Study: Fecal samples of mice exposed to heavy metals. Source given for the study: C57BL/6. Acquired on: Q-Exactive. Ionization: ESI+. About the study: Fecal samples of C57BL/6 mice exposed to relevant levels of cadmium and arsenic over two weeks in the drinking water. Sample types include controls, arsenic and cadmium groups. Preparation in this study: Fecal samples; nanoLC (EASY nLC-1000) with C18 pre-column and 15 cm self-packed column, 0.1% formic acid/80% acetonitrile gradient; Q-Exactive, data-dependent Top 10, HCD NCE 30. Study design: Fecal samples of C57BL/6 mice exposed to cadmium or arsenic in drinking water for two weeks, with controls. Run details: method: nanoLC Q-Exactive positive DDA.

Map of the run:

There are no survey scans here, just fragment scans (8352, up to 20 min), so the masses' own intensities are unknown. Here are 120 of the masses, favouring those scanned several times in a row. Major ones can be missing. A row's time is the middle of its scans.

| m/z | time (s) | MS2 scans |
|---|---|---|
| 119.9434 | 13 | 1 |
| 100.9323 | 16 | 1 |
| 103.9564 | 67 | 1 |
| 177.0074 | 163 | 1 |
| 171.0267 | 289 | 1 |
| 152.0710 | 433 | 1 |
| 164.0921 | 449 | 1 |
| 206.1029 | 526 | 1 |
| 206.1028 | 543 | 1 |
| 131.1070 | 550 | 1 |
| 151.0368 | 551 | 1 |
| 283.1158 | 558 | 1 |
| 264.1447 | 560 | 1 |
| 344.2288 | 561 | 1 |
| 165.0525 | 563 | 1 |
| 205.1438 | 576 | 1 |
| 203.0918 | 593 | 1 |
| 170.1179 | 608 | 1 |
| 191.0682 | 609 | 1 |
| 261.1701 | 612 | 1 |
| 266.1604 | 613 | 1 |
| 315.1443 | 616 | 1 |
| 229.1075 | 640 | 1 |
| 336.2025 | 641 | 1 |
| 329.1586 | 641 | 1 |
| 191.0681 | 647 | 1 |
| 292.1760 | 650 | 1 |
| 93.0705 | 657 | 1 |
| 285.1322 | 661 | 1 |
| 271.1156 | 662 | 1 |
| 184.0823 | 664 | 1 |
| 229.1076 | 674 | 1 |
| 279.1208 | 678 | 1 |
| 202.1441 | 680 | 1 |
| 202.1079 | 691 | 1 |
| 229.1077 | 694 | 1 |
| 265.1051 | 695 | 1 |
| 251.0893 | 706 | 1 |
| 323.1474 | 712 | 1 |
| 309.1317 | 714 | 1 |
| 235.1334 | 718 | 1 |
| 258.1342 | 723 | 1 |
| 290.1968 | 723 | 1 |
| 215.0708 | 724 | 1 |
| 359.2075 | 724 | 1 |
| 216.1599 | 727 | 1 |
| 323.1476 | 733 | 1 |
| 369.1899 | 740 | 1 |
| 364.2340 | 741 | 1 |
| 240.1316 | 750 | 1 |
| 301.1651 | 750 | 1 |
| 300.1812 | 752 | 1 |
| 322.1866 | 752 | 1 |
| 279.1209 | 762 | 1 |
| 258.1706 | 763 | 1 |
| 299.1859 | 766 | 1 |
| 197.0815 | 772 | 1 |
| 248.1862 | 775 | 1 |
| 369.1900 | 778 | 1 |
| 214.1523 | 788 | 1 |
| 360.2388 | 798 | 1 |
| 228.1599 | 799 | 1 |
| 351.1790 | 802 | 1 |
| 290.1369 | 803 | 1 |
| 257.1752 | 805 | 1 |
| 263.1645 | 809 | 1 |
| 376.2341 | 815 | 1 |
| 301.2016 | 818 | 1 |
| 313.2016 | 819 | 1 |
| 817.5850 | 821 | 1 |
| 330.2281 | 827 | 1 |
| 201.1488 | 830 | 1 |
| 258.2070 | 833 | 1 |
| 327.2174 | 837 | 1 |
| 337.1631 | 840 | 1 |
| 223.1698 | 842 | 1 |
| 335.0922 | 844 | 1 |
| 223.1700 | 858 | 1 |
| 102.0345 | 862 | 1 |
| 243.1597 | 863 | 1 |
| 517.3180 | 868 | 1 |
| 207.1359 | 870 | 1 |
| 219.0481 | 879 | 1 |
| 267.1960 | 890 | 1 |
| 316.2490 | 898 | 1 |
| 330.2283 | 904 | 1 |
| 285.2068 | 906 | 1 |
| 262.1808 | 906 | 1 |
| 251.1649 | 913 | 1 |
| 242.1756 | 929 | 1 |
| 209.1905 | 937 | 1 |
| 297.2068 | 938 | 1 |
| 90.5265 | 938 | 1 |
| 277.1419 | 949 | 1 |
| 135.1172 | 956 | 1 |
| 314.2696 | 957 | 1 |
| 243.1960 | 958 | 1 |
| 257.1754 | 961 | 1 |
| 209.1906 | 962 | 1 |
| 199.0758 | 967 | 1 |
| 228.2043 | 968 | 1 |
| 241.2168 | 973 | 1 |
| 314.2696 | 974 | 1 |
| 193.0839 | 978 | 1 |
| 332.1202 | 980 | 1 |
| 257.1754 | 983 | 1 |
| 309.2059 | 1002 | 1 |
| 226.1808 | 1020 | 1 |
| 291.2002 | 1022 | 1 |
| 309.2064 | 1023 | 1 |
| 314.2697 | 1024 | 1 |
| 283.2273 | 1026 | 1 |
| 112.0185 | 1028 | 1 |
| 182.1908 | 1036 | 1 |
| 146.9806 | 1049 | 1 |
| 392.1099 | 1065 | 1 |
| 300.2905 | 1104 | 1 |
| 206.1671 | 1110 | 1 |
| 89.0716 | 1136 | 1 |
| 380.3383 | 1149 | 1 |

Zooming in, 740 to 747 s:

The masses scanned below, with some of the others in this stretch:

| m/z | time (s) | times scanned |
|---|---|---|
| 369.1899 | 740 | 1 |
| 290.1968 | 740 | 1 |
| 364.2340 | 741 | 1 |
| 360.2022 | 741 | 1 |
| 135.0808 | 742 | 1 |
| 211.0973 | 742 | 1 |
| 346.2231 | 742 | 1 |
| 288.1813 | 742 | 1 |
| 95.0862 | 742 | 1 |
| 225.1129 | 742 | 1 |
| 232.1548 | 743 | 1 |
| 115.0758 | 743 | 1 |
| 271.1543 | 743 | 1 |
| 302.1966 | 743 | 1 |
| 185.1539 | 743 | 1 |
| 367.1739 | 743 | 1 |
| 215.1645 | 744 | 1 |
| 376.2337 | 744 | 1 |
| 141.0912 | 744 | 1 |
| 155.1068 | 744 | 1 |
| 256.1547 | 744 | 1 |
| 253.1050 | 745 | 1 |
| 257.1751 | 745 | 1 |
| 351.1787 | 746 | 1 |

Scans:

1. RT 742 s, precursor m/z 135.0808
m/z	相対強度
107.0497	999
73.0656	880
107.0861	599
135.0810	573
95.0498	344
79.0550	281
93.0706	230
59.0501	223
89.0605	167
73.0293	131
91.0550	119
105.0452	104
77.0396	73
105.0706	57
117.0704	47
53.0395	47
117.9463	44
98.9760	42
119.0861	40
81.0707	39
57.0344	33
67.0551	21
Ion formula C9H11O+; adduct and structure open.

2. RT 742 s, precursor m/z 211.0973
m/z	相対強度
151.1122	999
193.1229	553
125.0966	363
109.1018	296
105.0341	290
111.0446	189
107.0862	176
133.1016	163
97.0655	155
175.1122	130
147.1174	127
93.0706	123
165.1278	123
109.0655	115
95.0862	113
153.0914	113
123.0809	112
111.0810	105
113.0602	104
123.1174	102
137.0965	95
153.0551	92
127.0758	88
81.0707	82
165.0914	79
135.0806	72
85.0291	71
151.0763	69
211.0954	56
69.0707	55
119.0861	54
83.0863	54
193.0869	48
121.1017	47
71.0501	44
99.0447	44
Ion formula C11H15O4+; adduct and structure open.

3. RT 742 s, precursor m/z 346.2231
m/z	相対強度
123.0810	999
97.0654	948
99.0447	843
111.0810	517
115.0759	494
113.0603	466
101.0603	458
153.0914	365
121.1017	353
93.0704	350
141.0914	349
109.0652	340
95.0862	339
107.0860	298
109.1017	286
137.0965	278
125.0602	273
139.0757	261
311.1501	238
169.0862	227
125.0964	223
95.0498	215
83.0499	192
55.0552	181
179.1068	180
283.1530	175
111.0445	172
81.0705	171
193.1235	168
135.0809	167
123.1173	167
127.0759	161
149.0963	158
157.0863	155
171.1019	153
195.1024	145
C17H32NO6+; most likely C17H28O6 as [M+NH4]+. No structure assigned.

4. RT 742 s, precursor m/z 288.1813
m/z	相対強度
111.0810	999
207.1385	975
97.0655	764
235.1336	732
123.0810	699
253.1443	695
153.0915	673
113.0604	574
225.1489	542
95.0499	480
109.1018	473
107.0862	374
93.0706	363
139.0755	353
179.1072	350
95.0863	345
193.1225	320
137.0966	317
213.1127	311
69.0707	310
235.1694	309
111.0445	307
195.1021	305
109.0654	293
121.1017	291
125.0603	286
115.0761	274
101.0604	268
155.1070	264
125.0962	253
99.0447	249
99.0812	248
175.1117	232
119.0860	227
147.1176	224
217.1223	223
C14H26NO5+; most likely C14H22O5 as [M+NH4]+. No structure assigned.

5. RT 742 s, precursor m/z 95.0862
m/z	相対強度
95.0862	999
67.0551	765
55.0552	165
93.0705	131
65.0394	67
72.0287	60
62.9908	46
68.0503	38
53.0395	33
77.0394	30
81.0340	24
Ion formula C7H11+; adduct and structure open.

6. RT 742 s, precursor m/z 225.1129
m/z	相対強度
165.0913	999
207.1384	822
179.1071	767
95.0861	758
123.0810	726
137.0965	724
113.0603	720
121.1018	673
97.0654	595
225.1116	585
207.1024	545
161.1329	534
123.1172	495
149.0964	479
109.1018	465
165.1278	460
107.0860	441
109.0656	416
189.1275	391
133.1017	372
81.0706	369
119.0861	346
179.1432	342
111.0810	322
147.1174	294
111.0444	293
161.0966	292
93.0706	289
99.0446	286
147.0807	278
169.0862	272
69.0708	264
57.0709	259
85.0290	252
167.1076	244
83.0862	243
Possibly a dimer of the ion at 113.0603. Losses from the precursor: H2O to 207.1024, CH2O2 to 179.1071, C2H4O2 to 165.0913, CH2O2 + H2O to 161.0966. Fragments with one fitting formula: 123.1172 C9H15+, 121.1018 C9H13+, 109.1018 C8H13+, 97.0654 C6H9O+, 95.0861 C7H11+.

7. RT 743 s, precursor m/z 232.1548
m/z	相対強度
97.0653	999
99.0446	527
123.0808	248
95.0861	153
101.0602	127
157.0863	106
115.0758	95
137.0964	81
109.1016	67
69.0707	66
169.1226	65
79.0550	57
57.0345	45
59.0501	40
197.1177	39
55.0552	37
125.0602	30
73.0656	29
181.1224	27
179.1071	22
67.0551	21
Ion formula C11H22NO4+; adduct and structure open.

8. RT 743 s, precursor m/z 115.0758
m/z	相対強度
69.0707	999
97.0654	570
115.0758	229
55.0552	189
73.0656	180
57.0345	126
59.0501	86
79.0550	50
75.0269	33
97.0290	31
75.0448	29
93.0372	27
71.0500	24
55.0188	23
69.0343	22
Level 3: related to the [M+H]+ ion of Mevalolactone, CC1(O)CCOC(=O)C1, with -O (-15.9949 Da). Formula C6H10O2, [M+H]+. Likely change: one oxygen fewer (a deoxy form). The scaffold is a hypothesis.

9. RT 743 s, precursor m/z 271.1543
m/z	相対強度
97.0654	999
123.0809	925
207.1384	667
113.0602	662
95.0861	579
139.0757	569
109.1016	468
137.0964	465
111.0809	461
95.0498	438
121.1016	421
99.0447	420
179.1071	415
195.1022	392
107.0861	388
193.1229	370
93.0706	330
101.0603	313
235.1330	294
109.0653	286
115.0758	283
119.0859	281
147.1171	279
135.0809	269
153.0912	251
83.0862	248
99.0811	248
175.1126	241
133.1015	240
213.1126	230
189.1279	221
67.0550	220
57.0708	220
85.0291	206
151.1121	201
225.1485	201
C14H23O5+; most likely C14H22O5 as [M+H]+. No structure assigned.

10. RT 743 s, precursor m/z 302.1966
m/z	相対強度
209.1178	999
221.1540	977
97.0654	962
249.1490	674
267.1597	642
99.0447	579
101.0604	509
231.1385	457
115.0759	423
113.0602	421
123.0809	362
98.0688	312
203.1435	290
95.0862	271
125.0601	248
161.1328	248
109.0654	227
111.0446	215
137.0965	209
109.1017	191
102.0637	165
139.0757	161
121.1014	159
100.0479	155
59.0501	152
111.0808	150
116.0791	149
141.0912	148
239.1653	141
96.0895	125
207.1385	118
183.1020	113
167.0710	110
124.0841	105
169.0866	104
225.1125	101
Ion formula C15H28NO5+; adduct and structure open.

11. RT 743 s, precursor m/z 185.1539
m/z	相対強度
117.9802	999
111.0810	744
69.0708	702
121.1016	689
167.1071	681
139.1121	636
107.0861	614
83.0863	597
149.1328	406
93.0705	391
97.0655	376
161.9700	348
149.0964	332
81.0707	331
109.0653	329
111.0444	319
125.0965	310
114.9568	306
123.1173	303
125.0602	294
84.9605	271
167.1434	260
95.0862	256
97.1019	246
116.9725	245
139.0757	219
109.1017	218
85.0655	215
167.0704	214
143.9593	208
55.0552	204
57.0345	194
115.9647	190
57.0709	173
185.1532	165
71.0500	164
C11H21O2+; most likely C11H20O2 as [M+H]+. No structure assigned.

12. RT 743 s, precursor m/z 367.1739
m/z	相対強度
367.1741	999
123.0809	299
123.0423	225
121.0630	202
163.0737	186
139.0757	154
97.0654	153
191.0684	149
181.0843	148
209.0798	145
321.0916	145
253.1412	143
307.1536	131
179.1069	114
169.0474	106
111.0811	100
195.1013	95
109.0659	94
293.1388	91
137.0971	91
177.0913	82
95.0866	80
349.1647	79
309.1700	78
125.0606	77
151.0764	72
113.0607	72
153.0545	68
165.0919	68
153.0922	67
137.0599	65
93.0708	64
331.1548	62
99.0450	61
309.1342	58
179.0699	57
Best ion formula, uncertain: C17H28NaO7+.

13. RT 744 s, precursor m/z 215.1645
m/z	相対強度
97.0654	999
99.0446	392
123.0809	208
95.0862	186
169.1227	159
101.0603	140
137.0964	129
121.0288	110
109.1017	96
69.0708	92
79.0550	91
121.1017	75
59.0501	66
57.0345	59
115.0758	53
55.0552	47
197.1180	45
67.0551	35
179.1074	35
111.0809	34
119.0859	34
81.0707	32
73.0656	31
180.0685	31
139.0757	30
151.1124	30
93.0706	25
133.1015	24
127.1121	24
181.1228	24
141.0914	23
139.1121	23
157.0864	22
C12H23O3+; most likely C12H22O3 as [M+H]+. No structure assigned.

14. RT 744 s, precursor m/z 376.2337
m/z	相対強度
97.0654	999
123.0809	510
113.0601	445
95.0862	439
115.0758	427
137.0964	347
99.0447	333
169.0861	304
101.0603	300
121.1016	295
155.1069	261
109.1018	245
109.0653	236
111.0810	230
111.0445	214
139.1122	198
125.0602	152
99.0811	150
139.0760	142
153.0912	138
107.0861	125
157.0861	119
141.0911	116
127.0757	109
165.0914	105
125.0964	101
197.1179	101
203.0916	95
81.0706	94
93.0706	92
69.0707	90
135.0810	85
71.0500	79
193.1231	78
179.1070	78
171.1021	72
C18H34NO7+; most likely C18H30O7 as [M+NH4]+. No structure assigned.

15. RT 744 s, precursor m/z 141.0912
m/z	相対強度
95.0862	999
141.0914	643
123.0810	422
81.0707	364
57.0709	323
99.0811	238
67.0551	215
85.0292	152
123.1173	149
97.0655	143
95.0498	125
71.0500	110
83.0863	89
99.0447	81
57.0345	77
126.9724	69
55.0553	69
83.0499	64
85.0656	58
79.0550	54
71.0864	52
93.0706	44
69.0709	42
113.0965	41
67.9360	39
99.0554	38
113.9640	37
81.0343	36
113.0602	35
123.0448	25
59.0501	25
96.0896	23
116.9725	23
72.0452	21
Ion formula C8H13O2+; adduct and structure open.

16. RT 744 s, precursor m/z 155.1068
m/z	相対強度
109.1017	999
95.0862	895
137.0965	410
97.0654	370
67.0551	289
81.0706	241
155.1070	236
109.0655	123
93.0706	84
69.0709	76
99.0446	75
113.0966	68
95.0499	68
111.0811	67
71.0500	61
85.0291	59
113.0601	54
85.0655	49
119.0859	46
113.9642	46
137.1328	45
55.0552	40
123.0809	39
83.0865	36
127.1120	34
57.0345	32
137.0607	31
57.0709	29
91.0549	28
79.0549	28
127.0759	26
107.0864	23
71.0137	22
Ion formula C9H15O2+; adduct and structure open.

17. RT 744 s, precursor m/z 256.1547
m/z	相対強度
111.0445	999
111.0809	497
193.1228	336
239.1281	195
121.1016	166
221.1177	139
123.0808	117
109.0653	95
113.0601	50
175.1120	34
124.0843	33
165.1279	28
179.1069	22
C13H22NO4+; most likely C13H18O4 as [M+NH4]+. No structure assigned.

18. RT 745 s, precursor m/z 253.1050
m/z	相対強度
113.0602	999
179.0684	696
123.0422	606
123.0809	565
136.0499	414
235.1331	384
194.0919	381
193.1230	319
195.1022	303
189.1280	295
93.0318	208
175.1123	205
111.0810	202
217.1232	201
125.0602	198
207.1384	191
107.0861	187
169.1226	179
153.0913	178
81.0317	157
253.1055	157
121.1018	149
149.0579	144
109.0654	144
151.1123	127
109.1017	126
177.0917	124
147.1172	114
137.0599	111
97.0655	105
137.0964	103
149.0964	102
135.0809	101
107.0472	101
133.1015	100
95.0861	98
Ion formula C11H18NaO5+; adduct and structure open. Another ion of the same compound would help confirm this.

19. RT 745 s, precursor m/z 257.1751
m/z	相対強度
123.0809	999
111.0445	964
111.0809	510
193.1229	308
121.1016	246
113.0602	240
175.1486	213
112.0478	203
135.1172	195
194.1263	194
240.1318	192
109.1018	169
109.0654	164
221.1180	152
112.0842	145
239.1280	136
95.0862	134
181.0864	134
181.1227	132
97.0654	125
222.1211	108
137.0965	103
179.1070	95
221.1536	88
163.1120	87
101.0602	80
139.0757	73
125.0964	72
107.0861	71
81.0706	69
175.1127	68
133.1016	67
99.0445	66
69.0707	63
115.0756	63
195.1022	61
Ion formula C14H25O4+; adduct and structure open.

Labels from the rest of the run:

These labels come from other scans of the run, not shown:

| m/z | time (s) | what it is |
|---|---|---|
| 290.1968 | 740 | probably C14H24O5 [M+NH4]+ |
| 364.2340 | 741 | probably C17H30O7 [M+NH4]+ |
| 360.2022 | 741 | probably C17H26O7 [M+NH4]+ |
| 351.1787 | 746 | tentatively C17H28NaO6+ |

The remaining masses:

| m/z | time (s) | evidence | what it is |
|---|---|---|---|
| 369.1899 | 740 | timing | probably [M+Na]+ of the molecule that gives 364.2340 (C17H30O7) |
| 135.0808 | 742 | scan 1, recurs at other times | C9H11O+ (perhaps background, or a peak's tail) |
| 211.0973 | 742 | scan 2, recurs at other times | C11H15O4+ (perhaps background, or a peak's tail) |
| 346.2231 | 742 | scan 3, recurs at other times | probably C17H28O6 [M+NH4]+ (perhaps background, or a peak's tail) |
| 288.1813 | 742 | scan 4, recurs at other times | probably C14H22O5 [M+NH4]+ (perhaps background, or a peak's tail) |
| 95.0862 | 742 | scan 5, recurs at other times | C7H11+ (perhaps background, or a peak's tail) |
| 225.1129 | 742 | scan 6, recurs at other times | no label (perhaps background, or a peak's tail) |
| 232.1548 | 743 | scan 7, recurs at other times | C11H22NO4+ (perhaps background, or a peak's tail) |
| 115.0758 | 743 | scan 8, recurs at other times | probably C6H10O2 [M+H]+ (perhaps background, or a peak's tail) |
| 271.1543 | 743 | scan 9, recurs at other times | probably C14H22O5 [M+H]+ (perhaps background, or a peak's tail) |
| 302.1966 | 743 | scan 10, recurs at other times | C15H28NO5+ (perhaps background, or a peak's tail) |
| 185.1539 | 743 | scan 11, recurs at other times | probably C11H20O2 [M+H]+ (perhaps background, or a peak's tail) |
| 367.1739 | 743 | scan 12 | tentatively C17H28NaO7+, in a PEG-type series, so probably a contaminant |
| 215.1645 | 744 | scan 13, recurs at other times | probably C12H22O3 [M+H]+ (perhaps background, or a peak's tail) |
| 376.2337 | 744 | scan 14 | probably C18H30O7 [M+NH4]+ |
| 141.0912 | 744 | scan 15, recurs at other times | C8H13O2+ (perhaps background, or a peak's tail) |
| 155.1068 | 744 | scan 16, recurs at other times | C9H15O2+ (perhaps background, or a peak's tail) |
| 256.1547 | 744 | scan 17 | probably C13H18O4 [M+NH4]+ |
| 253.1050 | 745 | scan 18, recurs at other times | probably C11H18NaO5+ (perhaps background, or a peak's tail) |
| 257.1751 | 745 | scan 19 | C14H25O4+ |

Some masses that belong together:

- At 741 s, 2 masses probably come from one molecule, C17H30O7: 364.2340 [M+NH4]+ and 369.1899 [M+Na]+.